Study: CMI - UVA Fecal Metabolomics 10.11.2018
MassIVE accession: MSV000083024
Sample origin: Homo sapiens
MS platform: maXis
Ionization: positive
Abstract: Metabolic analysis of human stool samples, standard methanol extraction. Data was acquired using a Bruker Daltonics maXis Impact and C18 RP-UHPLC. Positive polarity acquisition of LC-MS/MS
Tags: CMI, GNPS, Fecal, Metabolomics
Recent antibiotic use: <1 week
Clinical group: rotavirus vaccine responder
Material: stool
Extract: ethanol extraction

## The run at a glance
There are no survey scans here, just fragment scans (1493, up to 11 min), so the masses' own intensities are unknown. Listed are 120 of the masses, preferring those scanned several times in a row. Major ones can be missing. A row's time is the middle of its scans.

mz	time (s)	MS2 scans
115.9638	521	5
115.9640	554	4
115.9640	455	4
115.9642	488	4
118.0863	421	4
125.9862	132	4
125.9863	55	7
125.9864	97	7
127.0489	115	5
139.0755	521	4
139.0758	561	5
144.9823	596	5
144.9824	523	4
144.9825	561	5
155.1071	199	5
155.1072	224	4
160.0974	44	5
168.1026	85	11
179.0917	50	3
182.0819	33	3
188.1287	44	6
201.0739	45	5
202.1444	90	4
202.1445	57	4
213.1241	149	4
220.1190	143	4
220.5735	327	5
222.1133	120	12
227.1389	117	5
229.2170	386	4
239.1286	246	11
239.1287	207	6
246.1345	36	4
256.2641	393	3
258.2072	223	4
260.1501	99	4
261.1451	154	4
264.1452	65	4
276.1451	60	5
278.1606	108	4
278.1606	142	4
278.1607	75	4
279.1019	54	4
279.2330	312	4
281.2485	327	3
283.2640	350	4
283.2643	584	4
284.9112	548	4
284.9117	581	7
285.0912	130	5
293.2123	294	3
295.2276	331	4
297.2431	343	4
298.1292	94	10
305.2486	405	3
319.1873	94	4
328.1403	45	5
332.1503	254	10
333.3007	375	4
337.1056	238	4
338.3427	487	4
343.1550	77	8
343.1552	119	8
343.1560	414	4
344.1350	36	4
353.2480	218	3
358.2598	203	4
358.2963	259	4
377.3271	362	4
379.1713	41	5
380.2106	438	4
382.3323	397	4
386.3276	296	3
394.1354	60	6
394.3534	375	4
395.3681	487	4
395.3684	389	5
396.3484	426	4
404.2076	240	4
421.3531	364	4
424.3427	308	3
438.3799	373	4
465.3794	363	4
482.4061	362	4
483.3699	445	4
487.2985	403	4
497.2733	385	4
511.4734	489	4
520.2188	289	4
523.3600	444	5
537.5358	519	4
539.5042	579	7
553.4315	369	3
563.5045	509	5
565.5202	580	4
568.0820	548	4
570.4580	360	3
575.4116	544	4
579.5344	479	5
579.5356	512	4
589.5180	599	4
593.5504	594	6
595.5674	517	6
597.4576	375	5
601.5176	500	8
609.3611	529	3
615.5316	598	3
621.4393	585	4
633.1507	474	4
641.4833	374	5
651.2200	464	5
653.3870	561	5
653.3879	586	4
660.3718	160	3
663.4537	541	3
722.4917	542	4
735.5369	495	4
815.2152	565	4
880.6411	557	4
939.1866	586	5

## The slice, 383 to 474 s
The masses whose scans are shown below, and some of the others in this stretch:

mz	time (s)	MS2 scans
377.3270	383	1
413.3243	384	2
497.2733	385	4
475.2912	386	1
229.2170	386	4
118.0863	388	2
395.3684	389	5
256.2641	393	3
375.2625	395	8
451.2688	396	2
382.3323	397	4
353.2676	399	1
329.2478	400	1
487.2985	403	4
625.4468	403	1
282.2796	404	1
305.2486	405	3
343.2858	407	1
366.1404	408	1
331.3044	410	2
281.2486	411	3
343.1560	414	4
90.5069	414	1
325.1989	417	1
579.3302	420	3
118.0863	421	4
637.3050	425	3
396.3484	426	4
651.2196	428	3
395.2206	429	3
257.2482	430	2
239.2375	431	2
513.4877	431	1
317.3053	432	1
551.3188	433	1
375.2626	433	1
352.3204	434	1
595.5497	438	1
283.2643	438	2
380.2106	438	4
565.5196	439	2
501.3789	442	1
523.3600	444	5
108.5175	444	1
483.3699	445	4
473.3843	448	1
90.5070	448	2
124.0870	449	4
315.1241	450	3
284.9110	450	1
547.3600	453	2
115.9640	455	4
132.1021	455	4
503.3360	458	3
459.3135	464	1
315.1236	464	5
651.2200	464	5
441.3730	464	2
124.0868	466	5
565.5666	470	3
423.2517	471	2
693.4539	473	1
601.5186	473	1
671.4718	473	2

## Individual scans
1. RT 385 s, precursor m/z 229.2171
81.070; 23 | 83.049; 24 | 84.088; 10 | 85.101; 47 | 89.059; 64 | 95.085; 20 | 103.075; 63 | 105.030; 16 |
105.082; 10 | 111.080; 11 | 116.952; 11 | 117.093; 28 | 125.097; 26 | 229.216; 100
The ion is C14H29O2+. Likely class: Fatty Acyls.
Peaks: 81.070: C6H9+; 83.049: C5H7O+; 85.101: C6H13+; 95.085: C7H11+; 103.075: C5H11O2+; 111.080: C7H11O+; 125.097: C8H13O+; 229.216: C14H29O2+ (precursor)
Candidates for C14H28O2 [M+H]+, with the chance of each: Ethyl dodecanoate, CCCCCCCCCCCC(=O)OCC (0.24); Dodecyl acetate, CCCCCCCCCCCCOC(C)=O (0.06); Myristic acid, CCCCCCCCCCCCCC(=O)O (0.06); none of these (0.64)

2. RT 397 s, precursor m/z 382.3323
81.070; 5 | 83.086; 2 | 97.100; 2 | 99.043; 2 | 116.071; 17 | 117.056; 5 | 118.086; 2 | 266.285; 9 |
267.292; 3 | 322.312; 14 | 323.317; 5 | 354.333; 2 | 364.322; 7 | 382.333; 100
The ion is C23H44NO3+.
Peaks: 81.070: C6H9+; 83.086: C6H11+; 97.100: C7H13+; 99.043: C5H7O2+; 116.071: C5H10NO2+; 118.086: C5H12NO2+; 266.285: C18H36N+; 322.312: C21H40NO+ (loss of C2H4O2); 364.322: C23H42NO2+ (loss of H2O); 382.333: C23H44NO3+ (precursor)

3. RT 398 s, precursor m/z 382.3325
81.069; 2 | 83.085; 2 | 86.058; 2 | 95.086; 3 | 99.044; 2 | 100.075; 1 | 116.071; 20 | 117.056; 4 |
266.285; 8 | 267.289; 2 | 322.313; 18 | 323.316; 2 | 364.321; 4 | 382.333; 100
The ion is C23H44NO3+.
Peaks: 81.069: C6H9+; 83.085: C6H11+; 95.086: C7H11+; 99.044: C5H7O2+; 100.075: C5H10NO+; 116.071: C5H10NO2+; 117.056: C5H9O3+; 266.285: C18H36N+; 322.313: C21H40NO+ (loss of C2H4O2); 364.321: C23H42NO2+ (loss of H2O); 382.333: C23H44NO3+ (precursor)

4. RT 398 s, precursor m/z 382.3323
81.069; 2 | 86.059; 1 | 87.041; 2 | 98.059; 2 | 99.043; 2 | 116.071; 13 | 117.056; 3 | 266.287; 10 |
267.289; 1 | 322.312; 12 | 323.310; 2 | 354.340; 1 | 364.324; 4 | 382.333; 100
The ion is C23H44NO3+.
Peaks: 81.069: C6H9+; 86.059: C4H8NO+; 116.071: C5H10NO2+; 322.312: C21H40NO+ (loss of C2H4O2); 354.340: C22H44NO2+ (loss of CO); 382.333: C23H44NO3+ (precursor)

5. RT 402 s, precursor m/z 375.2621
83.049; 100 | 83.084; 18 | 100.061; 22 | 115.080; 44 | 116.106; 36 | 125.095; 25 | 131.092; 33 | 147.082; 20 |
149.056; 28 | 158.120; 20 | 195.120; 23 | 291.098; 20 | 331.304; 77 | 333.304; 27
No annotation.

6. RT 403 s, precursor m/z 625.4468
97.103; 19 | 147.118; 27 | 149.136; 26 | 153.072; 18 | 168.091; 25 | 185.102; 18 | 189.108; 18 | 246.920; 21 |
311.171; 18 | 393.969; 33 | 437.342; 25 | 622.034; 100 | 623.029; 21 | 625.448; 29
Small ions: 147.118 C11H15+.

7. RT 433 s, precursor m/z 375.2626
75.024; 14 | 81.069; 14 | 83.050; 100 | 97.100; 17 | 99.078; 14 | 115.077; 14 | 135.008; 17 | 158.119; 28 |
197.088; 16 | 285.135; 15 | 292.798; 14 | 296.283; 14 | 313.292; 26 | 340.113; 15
Small ions: 158.119 C8H16NO2+, 115.077 C6H11O2+, 97.100 C7H13+, 83.050 C5H7O+.

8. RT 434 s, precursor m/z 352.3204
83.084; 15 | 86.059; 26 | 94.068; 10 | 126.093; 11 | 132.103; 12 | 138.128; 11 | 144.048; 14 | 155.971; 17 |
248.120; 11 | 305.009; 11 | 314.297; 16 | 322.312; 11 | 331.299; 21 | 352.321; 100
Small ions: 138.128 C9H16N+, 132.103 C6H14NO2+, 126.093 C7H12NO+, 83.084 C6H11+.

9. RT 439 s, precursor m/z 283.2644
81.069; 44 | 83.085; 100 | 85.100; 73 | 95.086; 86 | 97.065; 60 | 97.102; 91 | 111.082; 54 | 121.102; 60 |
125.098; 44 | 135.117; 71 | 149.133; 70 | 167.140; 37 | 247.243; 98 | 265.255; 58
The ion is C18H35O2+.
Peaks: 81.069: C6H9+; 83.085: C6H11+; 85.100: C6H13+; 95.086: C7H11+; 97.065: C6H9O+; 97.102: C7H13+; 121.102: C9H13+; 135.117: C10H15+; 149.133: C11H17+; 247.243: C18H31+ (loss of 2 H2O); 265.255: C18H33O+ (loss of H2O)

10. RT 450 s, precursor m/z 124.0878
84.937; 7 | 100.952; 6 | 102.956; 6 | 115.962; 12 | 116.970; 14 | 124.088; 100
Best ion formula, uncertain: C6H10N3+.

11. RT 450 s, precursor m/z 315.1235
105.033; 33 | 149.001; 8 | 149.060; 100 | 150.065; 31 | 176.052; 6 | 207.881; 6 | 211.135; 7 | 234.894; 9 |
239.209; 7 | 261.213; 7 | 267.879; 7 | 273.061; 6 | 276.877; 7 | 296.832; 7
Likely Diethylene glycol dibenzoate, O=C(OCCOCCOC(=O)c1ccccc1)c1ccccc1 (C18H18O5, [M+H]+). This scan alone may not settle the call.
Peaks: 105.033: C7H5O+ benzoyl; 149.060: C9H9O2+ (*CCOC(=O)c1ccccc1)
Candidates for C18H18O5 [M+H]+, with the chance of each: Diethylene glycol dibenzoate, O=C(OCCOCCOC(=O)c1ccccc1)c1ccccc1 (0.87); none of these (0.13)

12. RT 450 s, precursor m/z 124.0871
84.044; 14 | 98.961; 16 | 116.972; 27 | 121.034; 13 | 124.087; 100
Best ion formula, uncertain: C6H10N3+.

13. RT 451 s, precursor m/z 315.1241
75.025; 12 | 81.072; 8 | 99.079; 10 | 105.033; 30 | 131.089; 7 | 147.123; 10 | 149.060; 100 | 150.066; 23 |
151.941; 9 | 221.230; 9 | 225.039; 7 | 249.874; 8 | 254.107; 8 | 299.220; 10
[M+H]+ of C18H18O5; a weak lead is Diethylene glycol dibenzoate, O=C(OCCOCCOC(=O)c1ccccc1)c1ccccc1 or something close to it. This scan alone may not settle the call.
Peaks: 99.079: C6H11O+; 105.033: C7H5O+; 149.060: C9H9O2+
Candidates for C18H18O5 [M+H]+, with the chance of each: Diethylene glycol dibenzoate, O=C(OCCOCCOC(=O)c1ccccc1)c1ccccc1 (0.42); none of these (0.58)

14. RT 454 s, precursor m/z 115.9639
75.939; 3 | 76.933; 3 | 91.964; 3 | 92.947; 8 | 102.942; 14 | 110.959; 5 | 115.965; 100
Likely inorganic or metal-containing ion. This scan alone may not settle the call.

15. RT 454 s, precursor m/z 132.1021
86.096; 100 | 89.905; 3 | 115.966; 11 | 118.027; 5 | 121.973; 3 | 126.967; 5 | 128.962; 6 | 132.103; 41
[M+H]+ of C6H13NO2; a weak lead is Leucine, CC(C)CC(N)C(=O)O or something close to it. Likely class: Carboxylic acids and derivatives.
Peaks: 86.096: C5H12N+ (loss of CH2O2); 132.103: C6H14NO2+ (precursor)

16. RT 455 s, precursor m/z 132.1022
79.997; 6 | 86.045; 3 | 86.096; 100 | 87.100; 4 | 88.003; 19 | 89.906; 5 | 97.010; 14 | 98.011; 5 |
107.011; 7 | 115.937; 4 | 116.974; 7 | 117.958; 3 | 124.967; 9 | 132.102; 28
[M+H]+ of C6H13NO2; a weak lead is Leucine, CC(C)CC(N)C(=O)O or something close to it. Likely class: Carboxylic acids and derivatives.
Peaks: 86.096: C5H12N+ (loss of CH2O2); 132.102: C6H14NO2+ (precursor)

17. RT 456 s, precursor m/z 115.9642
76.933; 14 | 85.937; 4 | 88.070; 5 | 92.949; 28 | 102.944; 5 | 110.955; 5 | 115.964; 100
Likely inorganic or metal-containing ion.

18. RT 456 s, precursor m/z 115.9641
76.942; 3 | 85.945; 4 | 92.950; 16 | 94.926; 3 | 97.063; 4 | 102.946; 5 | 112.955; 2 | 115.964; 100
Likely inorganic or metal-containing ion.

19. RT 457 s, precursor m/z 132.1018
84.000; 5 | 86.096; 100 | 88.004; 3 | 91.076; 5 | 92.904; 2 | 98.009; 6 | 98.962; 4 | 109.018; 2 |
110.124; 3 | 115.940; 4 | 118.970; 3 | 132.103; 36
Likely formula C6H13NO2 ([M+H]+, ion C6H14NO2+). Likely class: Carboxylic acids and derivatives.
Peaks: 86.096: C5H12N+ (loss of CH2O2); 91.076: C4H11O2+ (loss of C2H3N); 132.103: C6H14NO2+ (precursor)
Candidates for C6H13NO2 [M+H]+, with the chance of each: Leucine, CC(C)CC(N)C(=O)O (0.16); Isoleucine, CCC(C)C(N)C(=O)O (0.04); none of these (0.80)

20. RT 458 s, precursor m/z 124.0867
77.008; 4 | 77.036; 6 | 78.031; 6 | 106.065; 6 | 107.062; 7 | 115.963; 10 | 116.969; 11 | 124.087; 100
Likely formula C6H9N3 ([M+H]+, ion C6H10N3+).

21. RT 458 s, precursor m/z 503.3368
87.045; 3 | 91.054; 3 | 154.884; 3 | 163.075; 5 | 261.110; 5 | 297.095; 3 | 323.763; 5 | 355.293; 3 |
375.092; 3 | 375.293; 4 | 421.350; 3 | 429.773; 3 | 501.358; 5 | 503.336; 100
Small ions: 91.054 C7H7+, 87.045 C4H7O2+.

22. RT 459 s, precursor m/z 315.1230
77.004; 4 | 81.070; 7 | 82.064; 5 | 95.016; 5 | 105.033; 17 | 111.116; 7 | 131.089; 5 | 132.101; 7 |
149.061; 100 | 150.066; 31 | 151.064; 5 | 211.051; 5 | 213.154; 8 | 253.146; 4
[M+H]+ of C18H18O5; a weak lead is Diethylene glycol dibenzoate, O=C(OCCOCCOC(=O)c1ccccc1)c1ccccc1 or something close to it. This scan alone may not settle the call.
Peaks: 81.070: C6H9+; 105.033: C7H5O+; 149.061: C9H9O2+
Candidates for C18H18O5 [M+H]+, with the chance of each: Diethylene glycol dibenzoate, O=C(OCCOCCOC(=O)c1ccccc1)c1ccccc1 (0.40); none of these (0.60)

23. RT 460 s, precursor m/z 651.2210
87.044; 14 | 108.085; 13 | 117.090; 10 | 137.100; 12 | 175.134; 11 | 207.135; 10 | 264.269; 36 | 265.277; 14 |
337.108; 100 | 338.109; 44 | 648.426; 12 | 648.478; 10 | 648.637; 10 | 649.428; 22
Best ion formula, uncertain: C36H36NaO10+. This scan alone may not settle the call.
Peaks: 87.044: C4H7O2+; 117.090: C6H13O2+; 175.134: C9H19O3+; 207.135: C11H20NaO2+; 337.108: C20H17O5+

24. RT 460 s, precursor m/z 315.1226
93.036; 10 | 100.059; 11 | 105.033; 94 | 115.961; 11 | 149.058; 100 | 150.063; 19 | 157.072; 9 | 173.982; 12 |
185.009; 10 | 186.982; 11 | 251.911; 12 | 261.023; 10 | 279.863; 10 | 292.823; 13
Best ion formula, uncertain: C18H19O5+. Much of the strong signal is not assigned to this ion.

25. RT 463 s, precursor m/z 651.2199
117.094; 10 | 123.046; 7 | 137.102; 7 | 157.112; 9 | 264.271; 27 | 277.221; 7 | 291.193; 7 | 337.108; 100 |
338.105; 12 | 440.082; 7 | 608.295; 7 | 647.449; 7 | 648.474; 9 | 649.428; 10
Best ion formula, uncertain: C36H36NaO10+. This scan alone may not settle the call.

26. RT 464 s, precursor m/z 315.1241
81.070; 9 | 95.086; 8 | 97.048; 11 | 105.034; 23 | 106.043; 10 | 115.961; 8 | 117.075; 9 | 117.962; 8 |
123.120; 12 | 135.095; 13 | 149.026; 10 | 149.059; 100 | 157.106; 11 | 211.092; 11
[M+H]+ of C18H18O5; probably Diethylene glycol dibenzoate, O=C(OCCOCCOC(=O)c1ccccc1)c1ccccc1 or a near isomer.
Peaks: 81.070: C6H9+; 95.086: C7H11+; 105.034: C7H5O+; 149.059: C9H9O2+
Candidates for C18H18O5 [M+H]+, with the chance of each: Diethylene glycol dibenzoate, O=C(OCCOCCOC(=O)c1ccccc1)c1ccccc1 (0.43); none of these (0.57)

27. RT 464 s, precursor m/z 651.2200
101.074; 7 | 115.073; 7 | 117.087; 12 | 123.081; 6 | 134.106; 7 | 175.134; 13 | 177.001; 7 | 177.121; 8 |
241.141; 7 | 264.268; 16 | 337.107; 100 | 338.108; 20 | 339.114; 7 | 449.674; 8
Best ion formula, uncertain: C36H36NaO10+. This scan alone may not settle the call.
Peaks: 123.081: C8H11O+; 175.134: C9H19O3+; 241.141: C11H22NaO4+

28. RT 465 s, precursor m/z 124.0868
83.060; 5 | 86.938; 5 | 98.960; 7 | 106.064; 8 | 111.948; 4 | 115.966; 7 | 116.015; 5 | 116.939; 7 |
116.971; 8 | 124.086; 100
The ion is C6H10N3+. This scan alone may not settle the call.

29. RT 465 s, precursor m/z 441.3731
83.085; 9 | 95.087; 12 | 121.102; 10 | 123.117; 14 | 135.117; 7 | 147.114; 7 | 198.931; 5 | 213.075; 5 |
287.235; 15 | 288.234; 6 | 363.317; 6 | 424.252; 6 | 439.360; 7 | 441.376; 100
The ion is C30H49O2+.

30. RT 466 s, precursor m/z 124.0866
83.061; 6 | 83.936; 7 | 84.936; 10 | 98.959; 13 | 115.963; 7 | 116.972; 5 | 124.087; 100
Best ion formula, uncertain: C6H10N3+. This scan alone may not settle the call.

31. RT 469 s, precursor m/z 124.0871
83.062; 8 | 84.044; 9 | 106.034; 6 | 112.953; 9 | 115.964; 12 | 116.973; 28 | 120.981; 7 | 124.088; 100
The ion is C6H10N3+. This scan alone may not settle the call.

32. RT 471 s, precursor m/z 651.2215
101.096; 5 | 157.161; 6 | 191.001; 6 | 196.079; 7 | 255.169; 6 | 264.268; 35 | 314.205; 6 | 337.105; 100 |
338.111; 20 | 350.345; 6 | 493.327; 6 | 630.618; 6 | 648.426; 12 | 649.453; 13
Best ion formula, uncertain: C36H36NaO10+.
Peaks: 101.096: C6H13O+

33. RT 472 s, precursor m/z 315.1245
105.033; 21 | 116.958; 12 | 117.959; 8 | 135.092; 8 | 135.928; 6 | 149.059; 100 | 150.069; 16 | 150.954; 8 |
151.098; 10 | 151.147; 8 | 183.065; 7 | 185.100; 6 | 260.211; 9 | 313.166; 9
Likely Diethylene glycol dibenzoate, O=C(OCCOCCOC(=O)c1ccccc1)c1ccccc1 (C18H18O5, [M+H]+).
Peaks: 105.033: C7H5O+ benzoyl; 149.059: C9H9O2+ (*CCOC(=O)c1ccccc1); 150.069: C9H10O2+•; 183.065: C9H11O4+
Candidates for C18H18O5 [M+H]+, with the chance of each: Diethylene glycol dibenzoate, O=C(OCCOCCOC(=O)c1ccccc1)c1ccccc1 (0.72); none of these (0.28)

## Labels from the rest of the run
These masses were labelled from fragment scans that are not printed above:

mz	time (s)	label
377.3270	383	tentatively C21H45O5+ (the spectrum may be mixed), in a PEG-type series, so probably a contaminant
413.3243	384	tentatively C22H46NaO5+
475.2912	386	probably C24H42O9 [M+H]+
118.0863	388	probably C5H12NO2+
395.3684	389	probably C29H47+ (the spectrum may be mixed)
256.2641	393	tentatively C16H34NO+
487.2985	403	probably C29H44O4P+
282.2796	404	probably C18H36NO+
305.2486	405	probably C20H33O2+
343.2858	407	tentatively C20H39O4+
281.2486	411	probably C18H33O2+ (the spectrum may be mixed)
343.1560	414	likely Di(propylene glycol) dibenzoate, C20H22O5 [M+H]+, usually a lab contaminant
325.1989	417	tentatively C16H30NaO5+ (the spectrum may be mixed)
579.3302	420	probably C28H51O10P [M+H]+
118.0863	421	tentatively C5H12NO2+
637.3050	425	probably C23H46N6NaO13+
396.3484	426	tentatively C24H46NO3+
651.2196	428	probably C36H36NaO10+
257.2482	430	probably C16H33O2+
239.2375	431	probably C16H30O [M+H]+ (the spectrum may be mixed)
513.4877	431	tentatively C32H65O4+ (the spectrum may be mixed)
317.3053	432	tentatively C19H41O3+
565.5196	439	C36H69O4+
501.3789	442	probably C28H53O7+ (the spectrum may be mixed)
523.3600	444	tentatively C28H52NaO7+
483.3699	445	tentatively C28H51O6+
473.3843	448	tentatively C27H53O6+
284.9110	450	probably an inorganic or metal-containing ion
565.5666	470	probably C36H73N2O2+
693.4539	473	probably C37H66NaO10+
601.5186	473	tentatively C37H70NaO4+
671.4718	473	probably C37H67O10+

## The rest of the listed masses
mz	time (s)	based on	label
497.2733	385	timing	probably [M+Na]+ of the molecule that gives 475.2912 (C24H42O9)
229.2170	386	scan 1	C14H29O2+
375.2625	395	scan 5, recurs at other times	not assigned (perhaps background, or a peak's tail)
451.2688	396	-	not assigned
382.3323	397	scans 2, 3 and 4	C23H44NO3+
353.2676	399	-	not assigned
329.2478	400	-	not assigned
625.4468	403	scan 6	not assigned
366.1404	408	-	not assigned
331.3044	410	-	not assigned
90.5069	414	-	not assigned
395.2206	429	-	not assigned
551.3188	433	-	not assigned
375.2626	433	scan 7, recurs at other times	not assigned (perhaps background, or a peak's tail)
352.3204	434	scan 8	not assigned
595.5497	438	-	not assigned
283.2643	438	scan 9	C18H35O2+
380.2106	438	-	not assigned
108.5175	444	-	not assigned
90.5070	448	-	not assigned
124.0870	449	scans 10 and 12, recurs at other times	tentatively C6H10N3+ (perhaps background, or a peak's tail)
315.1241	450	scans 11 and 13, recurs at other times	likely Diethylene glycol dibenzoate, C18H18O5 [M+H]+, usually a lab contaminant (perhaps background, or a peak's tail)
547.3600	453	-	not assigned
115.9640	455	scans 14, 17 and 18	probably an inorganic or metal-containing ion
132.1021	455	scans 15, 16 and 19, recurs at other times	tentatively Leucine or an isomer, C6H13NO2 [M+H]+ (perhaps background, or a peak's tail)
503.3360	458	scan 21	not assigned
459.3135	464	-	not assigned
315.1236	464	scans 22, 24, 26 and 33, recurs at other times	likely Diethylene glycol dibenzoate or an isomer, C18H18O5 [M+H]+, usually a lab contaminant (perhaps background, or a peak's tail)
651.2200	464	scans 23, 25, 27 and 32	tentatively C36H36NaO10+
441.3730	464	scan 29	probably C30H49O2+
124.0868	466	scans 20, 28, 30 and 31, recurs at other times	probably C6H9N3 [M+H]+ (perhaps background, or a peak's tail)
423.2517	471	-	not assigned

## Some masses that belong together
- At 386 s, 2 masses probably come from one molecule, C24H42O9: 475.2912 [M+H]+ and 497.2733 [M+Na]+.